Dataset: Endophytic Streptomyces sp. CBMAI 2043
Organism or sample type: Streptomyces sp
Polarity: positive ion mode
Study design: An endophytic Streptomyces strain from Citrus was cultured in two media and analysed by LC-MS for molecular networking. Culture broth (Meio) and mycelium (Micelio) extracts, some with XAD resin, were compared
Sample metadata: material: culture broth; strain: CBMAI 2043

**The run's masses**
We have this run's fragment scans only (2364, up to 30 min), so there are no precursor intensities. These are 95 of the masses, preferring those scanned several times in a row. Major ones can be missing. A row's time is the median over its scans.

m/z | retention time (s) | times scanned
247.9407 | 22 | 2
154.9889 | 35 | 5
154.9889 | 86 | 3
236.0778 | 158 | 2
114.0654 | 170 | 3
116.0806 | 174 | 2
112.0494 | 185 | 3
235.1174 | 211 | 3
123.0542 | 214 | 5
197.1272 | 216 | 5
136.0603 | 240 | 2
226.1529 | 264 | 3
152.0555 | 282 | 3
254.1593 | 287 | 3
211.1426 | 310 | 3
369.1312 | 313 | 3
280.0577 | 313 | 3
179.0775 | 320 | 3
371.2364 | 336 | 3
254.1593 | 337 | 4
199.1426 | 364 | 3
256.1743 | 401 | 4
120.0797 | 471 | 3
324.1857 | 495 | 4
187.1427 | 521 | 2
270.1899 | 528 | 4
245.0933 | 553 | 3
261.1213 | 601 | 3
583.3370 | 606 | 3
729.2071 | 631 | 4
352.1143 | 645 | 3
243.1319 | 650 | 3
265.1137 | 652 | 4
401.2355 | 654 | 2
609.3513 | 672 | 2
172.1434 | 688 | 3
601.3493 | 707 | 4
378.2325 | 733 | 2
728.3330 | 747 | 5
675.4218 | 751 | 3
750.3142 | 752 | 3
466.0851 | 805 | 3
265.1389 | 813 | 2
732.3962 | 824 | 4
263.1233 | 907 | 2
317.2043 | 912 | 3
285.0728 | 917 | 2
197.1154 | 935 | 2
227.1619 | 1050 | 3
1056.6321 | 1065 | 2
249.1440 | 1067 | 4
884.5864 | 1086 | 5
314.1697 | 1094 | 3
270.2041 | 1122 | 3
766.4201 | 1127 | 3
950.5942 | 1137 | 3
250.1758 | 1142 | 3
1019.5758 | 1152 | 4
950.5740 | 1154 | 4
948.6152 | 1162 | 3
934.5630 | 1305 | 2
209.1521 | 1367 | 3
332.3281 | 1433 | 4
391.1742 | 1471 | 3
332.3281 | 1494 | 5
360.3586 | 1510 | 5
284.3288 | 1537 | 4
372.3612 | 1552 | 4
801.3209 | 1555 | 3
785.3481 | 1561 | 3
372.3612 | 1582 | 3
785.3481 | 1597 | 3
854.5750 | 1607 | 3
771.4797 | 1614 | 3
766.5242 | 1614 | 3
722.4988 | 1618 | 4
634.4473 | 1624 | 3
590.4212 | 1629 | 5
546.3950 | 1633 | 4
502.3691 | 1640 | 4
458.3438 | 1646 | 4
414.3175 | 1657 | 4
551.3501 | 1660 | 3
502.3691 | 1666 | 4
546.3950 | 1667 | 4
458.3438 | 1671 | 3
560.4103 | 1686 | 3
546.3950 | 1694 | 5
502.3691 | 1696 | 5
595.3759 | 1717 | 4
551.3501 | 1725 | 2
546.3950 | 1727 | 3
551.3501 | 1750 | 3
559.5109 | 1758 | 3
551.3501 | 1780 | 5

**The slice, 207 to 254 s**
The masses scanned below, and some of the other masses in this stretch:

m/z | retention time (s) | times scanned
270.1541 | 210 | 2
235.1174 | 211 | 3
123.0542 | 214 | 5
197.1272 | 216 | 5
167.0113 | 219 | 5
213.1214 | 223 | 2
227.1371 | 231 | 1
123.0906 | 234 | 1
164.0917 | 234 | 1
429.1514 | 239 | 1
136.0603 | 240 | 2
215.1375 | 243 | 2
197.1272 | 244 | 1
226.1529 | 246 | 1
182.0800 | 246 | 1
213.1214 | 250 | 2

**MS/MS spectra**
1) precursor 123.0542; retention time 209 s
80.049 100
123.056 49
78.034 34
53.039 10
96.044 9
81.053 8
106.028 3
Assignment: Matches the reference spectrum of Nicotinamide. Formula C6H6N2O, ion [M+H]+, structure N=C(O)c1cccnc1.
Assigned peaks:
- 53.039 C4H5+ loss of C2H2N2O
- 78.034 C5H4N+ loss of CH3NO
- 80.049 C5H6N+ loss of HNCO
- 96.044 C5H6NO+ loss of HCN
- 106.028 C6H4NO+ loss of NH3
- 123.056 precursor

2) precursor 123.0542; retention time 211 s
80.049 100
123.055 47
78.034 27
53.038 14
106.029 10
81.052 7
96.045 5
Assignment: Nicotinamide, C6H6N2O, [M+H]+, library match (level 2). SMILES N=C(O)c1cccnc1 No standard was run, so an isomer is possible.
Assigned peaks:
- 53.038 C4H5+ loss of C2H2N2O
- 78.034 C5H4N+ loss of CH3NO
- 80.049 C5H6N+ loss of HNCO
- 96.045 C5H6NO+ loss of HCN
- 106.029 C6H4NO+ loss of NH3
- 123.055 precursor

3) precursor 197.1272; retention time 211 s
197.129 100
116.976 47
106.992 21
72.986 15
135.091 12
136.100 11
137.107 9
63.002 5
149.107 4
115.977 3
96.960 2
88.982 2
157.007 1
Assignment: Best ion formula, uncertain: C10H17N2O2+.

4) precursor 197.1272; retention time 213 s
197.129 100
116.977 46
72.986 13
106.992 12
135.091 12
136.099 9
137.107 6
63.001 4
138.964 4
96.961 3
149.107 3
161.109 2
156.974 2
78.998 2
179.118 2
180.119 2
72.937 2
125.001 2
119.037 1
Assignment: Best ion formula, uncertain: C10H17N2O2+.

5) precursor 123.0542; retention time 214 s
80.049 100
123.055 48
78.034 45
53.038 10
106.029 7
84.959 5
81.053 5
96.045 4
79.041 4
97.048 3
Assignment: Nicotinamide, C6H6N2O, [M+H]+, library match (level 2). SMILES N=C(O)c1cccnc1.
Assigned peaks:
- 53.038 C4H5+ loss of C2H2N2O
- 78.034 C5H4N+ loss of CH3NO
- 80.049 C5H6N+ loss of HNCO
- 96.045 C5H6NO+ loss of HCN
- 106.029 C6H4NO+ loss of NH3
- 123.055 precursor

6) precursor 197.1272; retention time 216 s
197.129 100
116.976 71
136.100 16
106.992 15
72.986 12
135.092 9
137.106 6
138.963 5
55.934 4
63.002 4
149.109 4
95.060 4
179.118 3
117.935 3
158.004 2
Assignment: Best ion formula, uncertain: C10H17N2O2+.

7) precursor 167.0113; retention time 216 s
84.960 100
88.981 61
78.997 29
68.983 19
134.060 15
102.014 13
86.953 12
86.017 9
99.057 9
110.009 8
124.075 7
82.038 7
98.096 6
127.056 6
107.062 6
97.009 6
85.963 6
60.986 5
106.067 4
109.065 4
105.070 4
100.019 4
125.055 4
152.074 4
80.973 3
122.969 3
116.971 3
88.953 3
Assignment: Likely inorganic or metal-containing ion.

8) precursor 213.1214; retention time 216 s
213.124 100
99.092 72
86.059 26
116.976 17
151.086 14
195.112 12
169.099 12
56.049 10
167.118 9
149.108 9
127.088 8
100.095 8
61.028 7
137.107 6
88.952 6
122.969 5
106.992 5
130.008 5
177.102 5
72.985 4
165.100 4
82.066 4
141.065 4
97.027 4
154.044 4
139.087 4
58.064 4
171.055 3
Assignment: Likely formula C10H16N2O3 ([M+H]+, ion C10H17N2O3+).
Assigned peaks:
- 56.049 C3H6N+
- 58.064 C3H8N+
- 61.028 C2H5O2+
- 82.066 C5H8N+
- 86.059 C4H8NO+
- 99.092 C5H11N2+
- 137.107 C8H13N2+ loss of C2H4O3
- 139.087 C7H11N2O+ loss of C3H6O2
- 149.108 C9H13N2+ loss of CH2O2 + H2O
- 151.086 C8H11N2O+ loss of C2H6O2
- 167.118 C9H15N2O+ loss of CH2O2
- 177.102 C10H13N2O+ loss of 2 H2O
- 195.112 C10H15N2O2+ loss of H2O
- 213.124 precursor

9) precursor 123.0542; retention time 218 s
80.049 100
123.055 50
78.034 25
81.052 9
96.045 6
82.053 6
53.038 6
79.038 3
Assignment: Putatively Nicotinamide (C6H6N2O, [M+H]+): N=C(O)c1cccnc1.
Assigned peaks:
- 53.038 C4H5+ loss of C2H2N2O
- 78.034 C5H4N+ loss of CH3NO
- 80.049 C5H6N+ loss of HNCO
- 96.045 C5H6NO+ loss of HCN
- 123.055 precursor

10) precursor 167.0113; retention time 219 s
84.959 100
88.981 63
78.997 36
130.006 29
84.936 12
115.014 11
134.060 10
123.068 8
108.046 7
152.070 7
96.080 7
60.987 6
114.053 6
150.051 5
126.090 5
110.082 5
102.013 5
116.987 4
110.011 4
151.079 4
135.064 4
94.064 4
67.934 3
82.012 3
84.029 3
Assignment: Likely inorganic or metal-containing ion.

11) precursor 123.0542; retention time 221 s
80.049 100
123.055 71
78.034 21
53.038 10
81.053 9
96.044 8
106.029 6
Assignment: Neutral formula C6H6N2O ([M+H]+); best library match Nicotinamide, SMILES N=C(O)c1cccnc1.
Assigned peaks:
- 53.038 C4H5+ loss of C2H2N2O
- 78.034 C5H4N+ loss of CH3NO
- 80.049 C5H6N+ loss of HNCO
- 96.044 C5H6NO+ loss of HCN
- 106.029 C6H4NO+ loss of NH3
- 123.055 precursor

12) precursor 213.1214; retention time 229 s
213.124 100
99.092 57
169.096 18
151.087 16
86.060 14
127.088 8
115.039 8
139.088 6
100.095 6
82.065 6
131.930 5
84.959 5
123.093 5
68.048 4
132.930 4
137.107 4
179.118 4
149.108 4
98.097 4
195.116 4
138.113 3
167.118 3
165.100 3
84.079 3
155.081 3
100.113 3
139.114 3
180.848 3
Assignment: Likely formula C10H16N2O3 ([M+H]+, ion C10H17N2O3+).
Assigned peaks:
- 82.065 C5H8N+
- 86.060 C4H8NO+
- 98.097 C6H12N+
- 99.092 C5H11N2+
- 100.113 C6H14N+
- 115.039 C5H7O3+ loss of C5H10N2
- 137.107 C8H13N2+ loss of C2H4O3
- 149.108 C9H13N2+ loss of CH2O2 + H2O
- 151.087 C8H11N2O+ loss of C2H6O2
- 167.118 C9H15N2O+ loss of CH2O2
- 213.124 precursor

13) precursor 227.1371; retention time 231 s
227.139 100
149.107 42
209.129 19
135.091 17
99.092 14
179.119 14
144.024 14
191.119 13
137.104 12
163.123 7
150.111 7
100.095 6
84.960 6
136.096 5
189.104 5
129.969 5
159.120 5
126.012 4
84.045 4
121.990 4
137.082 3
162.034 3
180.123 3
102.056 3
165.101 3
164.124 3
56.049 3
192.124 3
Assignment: The ion is C11H19N2O3+.
Assigned peaks:
- 56.049 C3H6N+
- 84.045 C4H6NO+
- 99.092 C5H11N2+
- 102.056 C4H8NO2+
- 135.091 C8H11N2+ loss of C3H8O3
- 149.107 C9H13N2+ loss of C2H6O3
- 163.123 C10H15N2+ loss of CH2O2 + H2O
- 179.119 C10H15N2O+ loss of CH4O2
- 191.119 C11H15N2O+ loss of 2 H2O
- 209.129 C11H17N2O2+ loss of H2O
- 227.139 precursor

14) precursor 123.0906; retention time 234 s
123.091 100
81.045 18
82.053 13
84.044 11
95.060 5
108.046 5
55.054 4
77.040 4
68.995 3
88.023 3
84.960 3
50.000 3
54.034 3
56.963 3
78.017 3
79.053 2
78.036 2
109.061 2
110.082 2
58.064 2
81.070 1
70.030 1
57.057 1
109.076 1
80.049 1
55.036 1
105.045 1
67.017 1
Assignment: Likely formula C7H10N2 ([M+H]+, ion C7H11N2+).
Assigned peaks:
- 54.034 C3H4N+ loss of C4H7N
- 55.054 C4H7+ loss of C3H4N2
- 80.049 C5H6N+ loss of C2H5N
- 81.045 C4H5N2+ loss of C3H6
- 81.070 C6H9+ loss of CH2N2
- 95.060 C5H7N2+ loss of C2H4
- 109.076 C6H9N2+ loss of CH2
- 123.091 precursor

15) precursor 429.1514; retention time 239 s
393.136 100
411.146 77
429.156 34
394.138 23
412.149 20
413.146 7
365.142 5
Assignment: Mass differences fit H2O to 411.146, 2 H2O to 393.136.

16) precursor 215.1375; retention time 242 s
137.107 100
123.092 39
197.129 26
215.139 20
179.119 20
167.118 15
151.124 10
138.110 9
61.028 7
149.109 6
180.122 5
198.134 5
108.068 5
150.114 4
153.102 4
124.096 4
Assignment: Likely formula C10H18N2O3 ([M+H]+, ion C10H19N2O3+).
Assigned peaks:
- 61.028 C2H5O2+
- 123.092 C7H11N2+ loss of C3H8O3
- 137.107 C8H13N2+ loss of C2H6O3
- 151.124 C9H15N2+ loss of CH2O2 + H2O
- 167.118 C9H15N2O+ loss of CH4O2
- 179.119 C10H15N2O+ loss of 2 H2O
- 197.129 C10H17N2O2+ loss of H2O
- 215.139 precursor

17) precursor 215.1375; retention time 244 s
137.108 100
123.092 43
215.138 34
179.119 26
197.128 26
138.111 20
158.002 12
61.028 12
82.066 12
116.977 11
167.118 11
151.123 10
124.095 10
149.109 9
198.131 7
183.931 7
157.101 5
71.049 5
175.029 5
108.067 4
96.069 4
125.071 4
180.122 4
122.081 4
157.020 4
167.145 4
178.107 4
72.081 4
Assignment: Likely formula C10H18N2O3 ([M+H]+, ion C10H19N2O3+).
Assigned peaks:
- 61.028 C2H5O2+
- 71.049 C4H7O+
- 82.066 C5H8N+
- 122.081 C4H12NO3+ loss of C6H7N
- 123.092 C7H11N2+ loss of C3H8O3
- 125.071 C6H9N2O+ loss of C4H10O2
- 137.108 C8H13N2+ loss of C2H6O3
- 151.123 C9H15N2+ loss of CH2O2 + H2O
- 167.118 C9H15N2O+ loss of CH4O2
- 179.119 C10H15N2O+ loss of 2 H2O
- 197.128 C10H17N2O2+ loss of H2O
- 215.138 precursor

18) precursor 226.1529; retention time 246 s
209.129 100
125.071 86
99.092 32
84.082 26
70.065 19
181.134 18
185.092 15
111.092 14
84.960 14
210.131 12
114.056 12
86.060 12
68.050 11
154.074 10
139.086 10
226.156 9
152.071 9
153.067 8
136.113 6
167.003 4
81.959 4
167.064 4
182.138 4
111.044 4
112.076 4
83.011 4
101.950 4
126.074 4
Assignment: Likely formula C11H19N3O2 ([M+H]+, ion C11H20N3O2+).
Assigned peaks:
- 68.050 C4H6N+
- 70.065 C4H8N+
- 84.082 C5H10N+
- 86.060 C4H8NO+
- 99.092 C5H11N2+
- 111.092 C6H11N2+
- 114.056 C5H8NO2+
- 125.071 C6H9N2O+
- 136.113 C9H14N+ loss of C2H6N2O2
- 139.086 C7H11N2O+ loss of C4H9NO
- 152.071 C8H10NO2+ loss of C3H10N2
- 153.067 C7H9N2O2+ loss of C4H11N
- 154.074 C7H10N2O2+•
- 181.134 C10H17N2O+ loss of CH3NO
- 209.129 C11H17N2O2+ loss of NH3
- 226.156 precursor

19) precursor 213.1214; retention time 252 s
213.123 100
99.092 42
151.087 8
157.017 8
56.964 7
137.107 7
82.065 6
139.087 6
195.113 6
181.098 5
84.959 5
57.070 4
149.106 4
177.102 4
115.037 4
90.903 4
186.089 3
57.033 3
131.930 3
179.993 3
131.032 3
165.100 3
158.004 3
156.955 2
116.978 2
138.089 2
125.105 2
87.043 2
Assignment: Likely formula C10H16N2O3 ([M+H]+, ion C10H17N2O3+).
Assigned peaks:
- 57.033 C3H5O+
- 57.070 C4H9+
- 82.065 C5H8N+
- 99.092 C5H11N2+
- 137.107 C8H13N2+ loss of C2H4O3
- 139.087 C7H11N2O+ loss of C3H6O2
- 151.087 C8H11N2O+ loss of C2H6O2
- 177.102 C10H13N2O+ loss of 2 H2O
- 181.098 C9H13N2O2+ loss of CH4O
- 195.113 C10H15N2O2+ loss of H2O
- 213.123 precursor

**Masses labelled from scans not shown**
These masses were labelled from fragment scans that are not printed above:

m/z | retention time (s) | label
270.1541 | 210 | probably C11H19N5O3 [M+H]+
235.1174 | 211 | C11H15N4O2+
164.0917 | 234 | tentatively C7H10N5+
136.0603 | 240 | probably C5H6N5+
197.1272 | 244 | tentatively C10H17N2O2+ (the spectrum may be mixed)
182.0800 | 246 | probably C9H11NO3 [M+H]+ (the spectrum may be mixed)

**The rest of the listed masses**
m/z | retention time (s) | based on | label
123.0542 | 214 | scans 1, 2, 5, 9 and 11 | putatively Nicotinamide, C6H6N2O [M+H]+
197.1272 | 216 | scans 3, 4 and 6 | tentatively C10H17N2O2+
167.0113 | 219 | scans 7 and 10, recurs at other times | probably an inorganic or metal-containing ion (perhaps background, or a peak's tail)
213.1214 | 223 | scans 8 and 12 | probably C10H16N2O3 [M+H]+
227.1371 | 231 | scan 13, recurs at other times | C11H19N2O3+ (perhaps background, or a peak's tail)
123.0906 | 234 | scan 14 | probably C7H10N2 [M+H]+
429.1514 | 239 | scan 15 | no label
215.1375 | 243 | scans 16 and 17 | probably C10H18N2O3 [M+H]+
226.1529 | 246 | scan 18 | probably C11H19N3O2 [M+H]+
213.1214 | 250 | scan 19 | probably C10H16N2O3 [M+H]+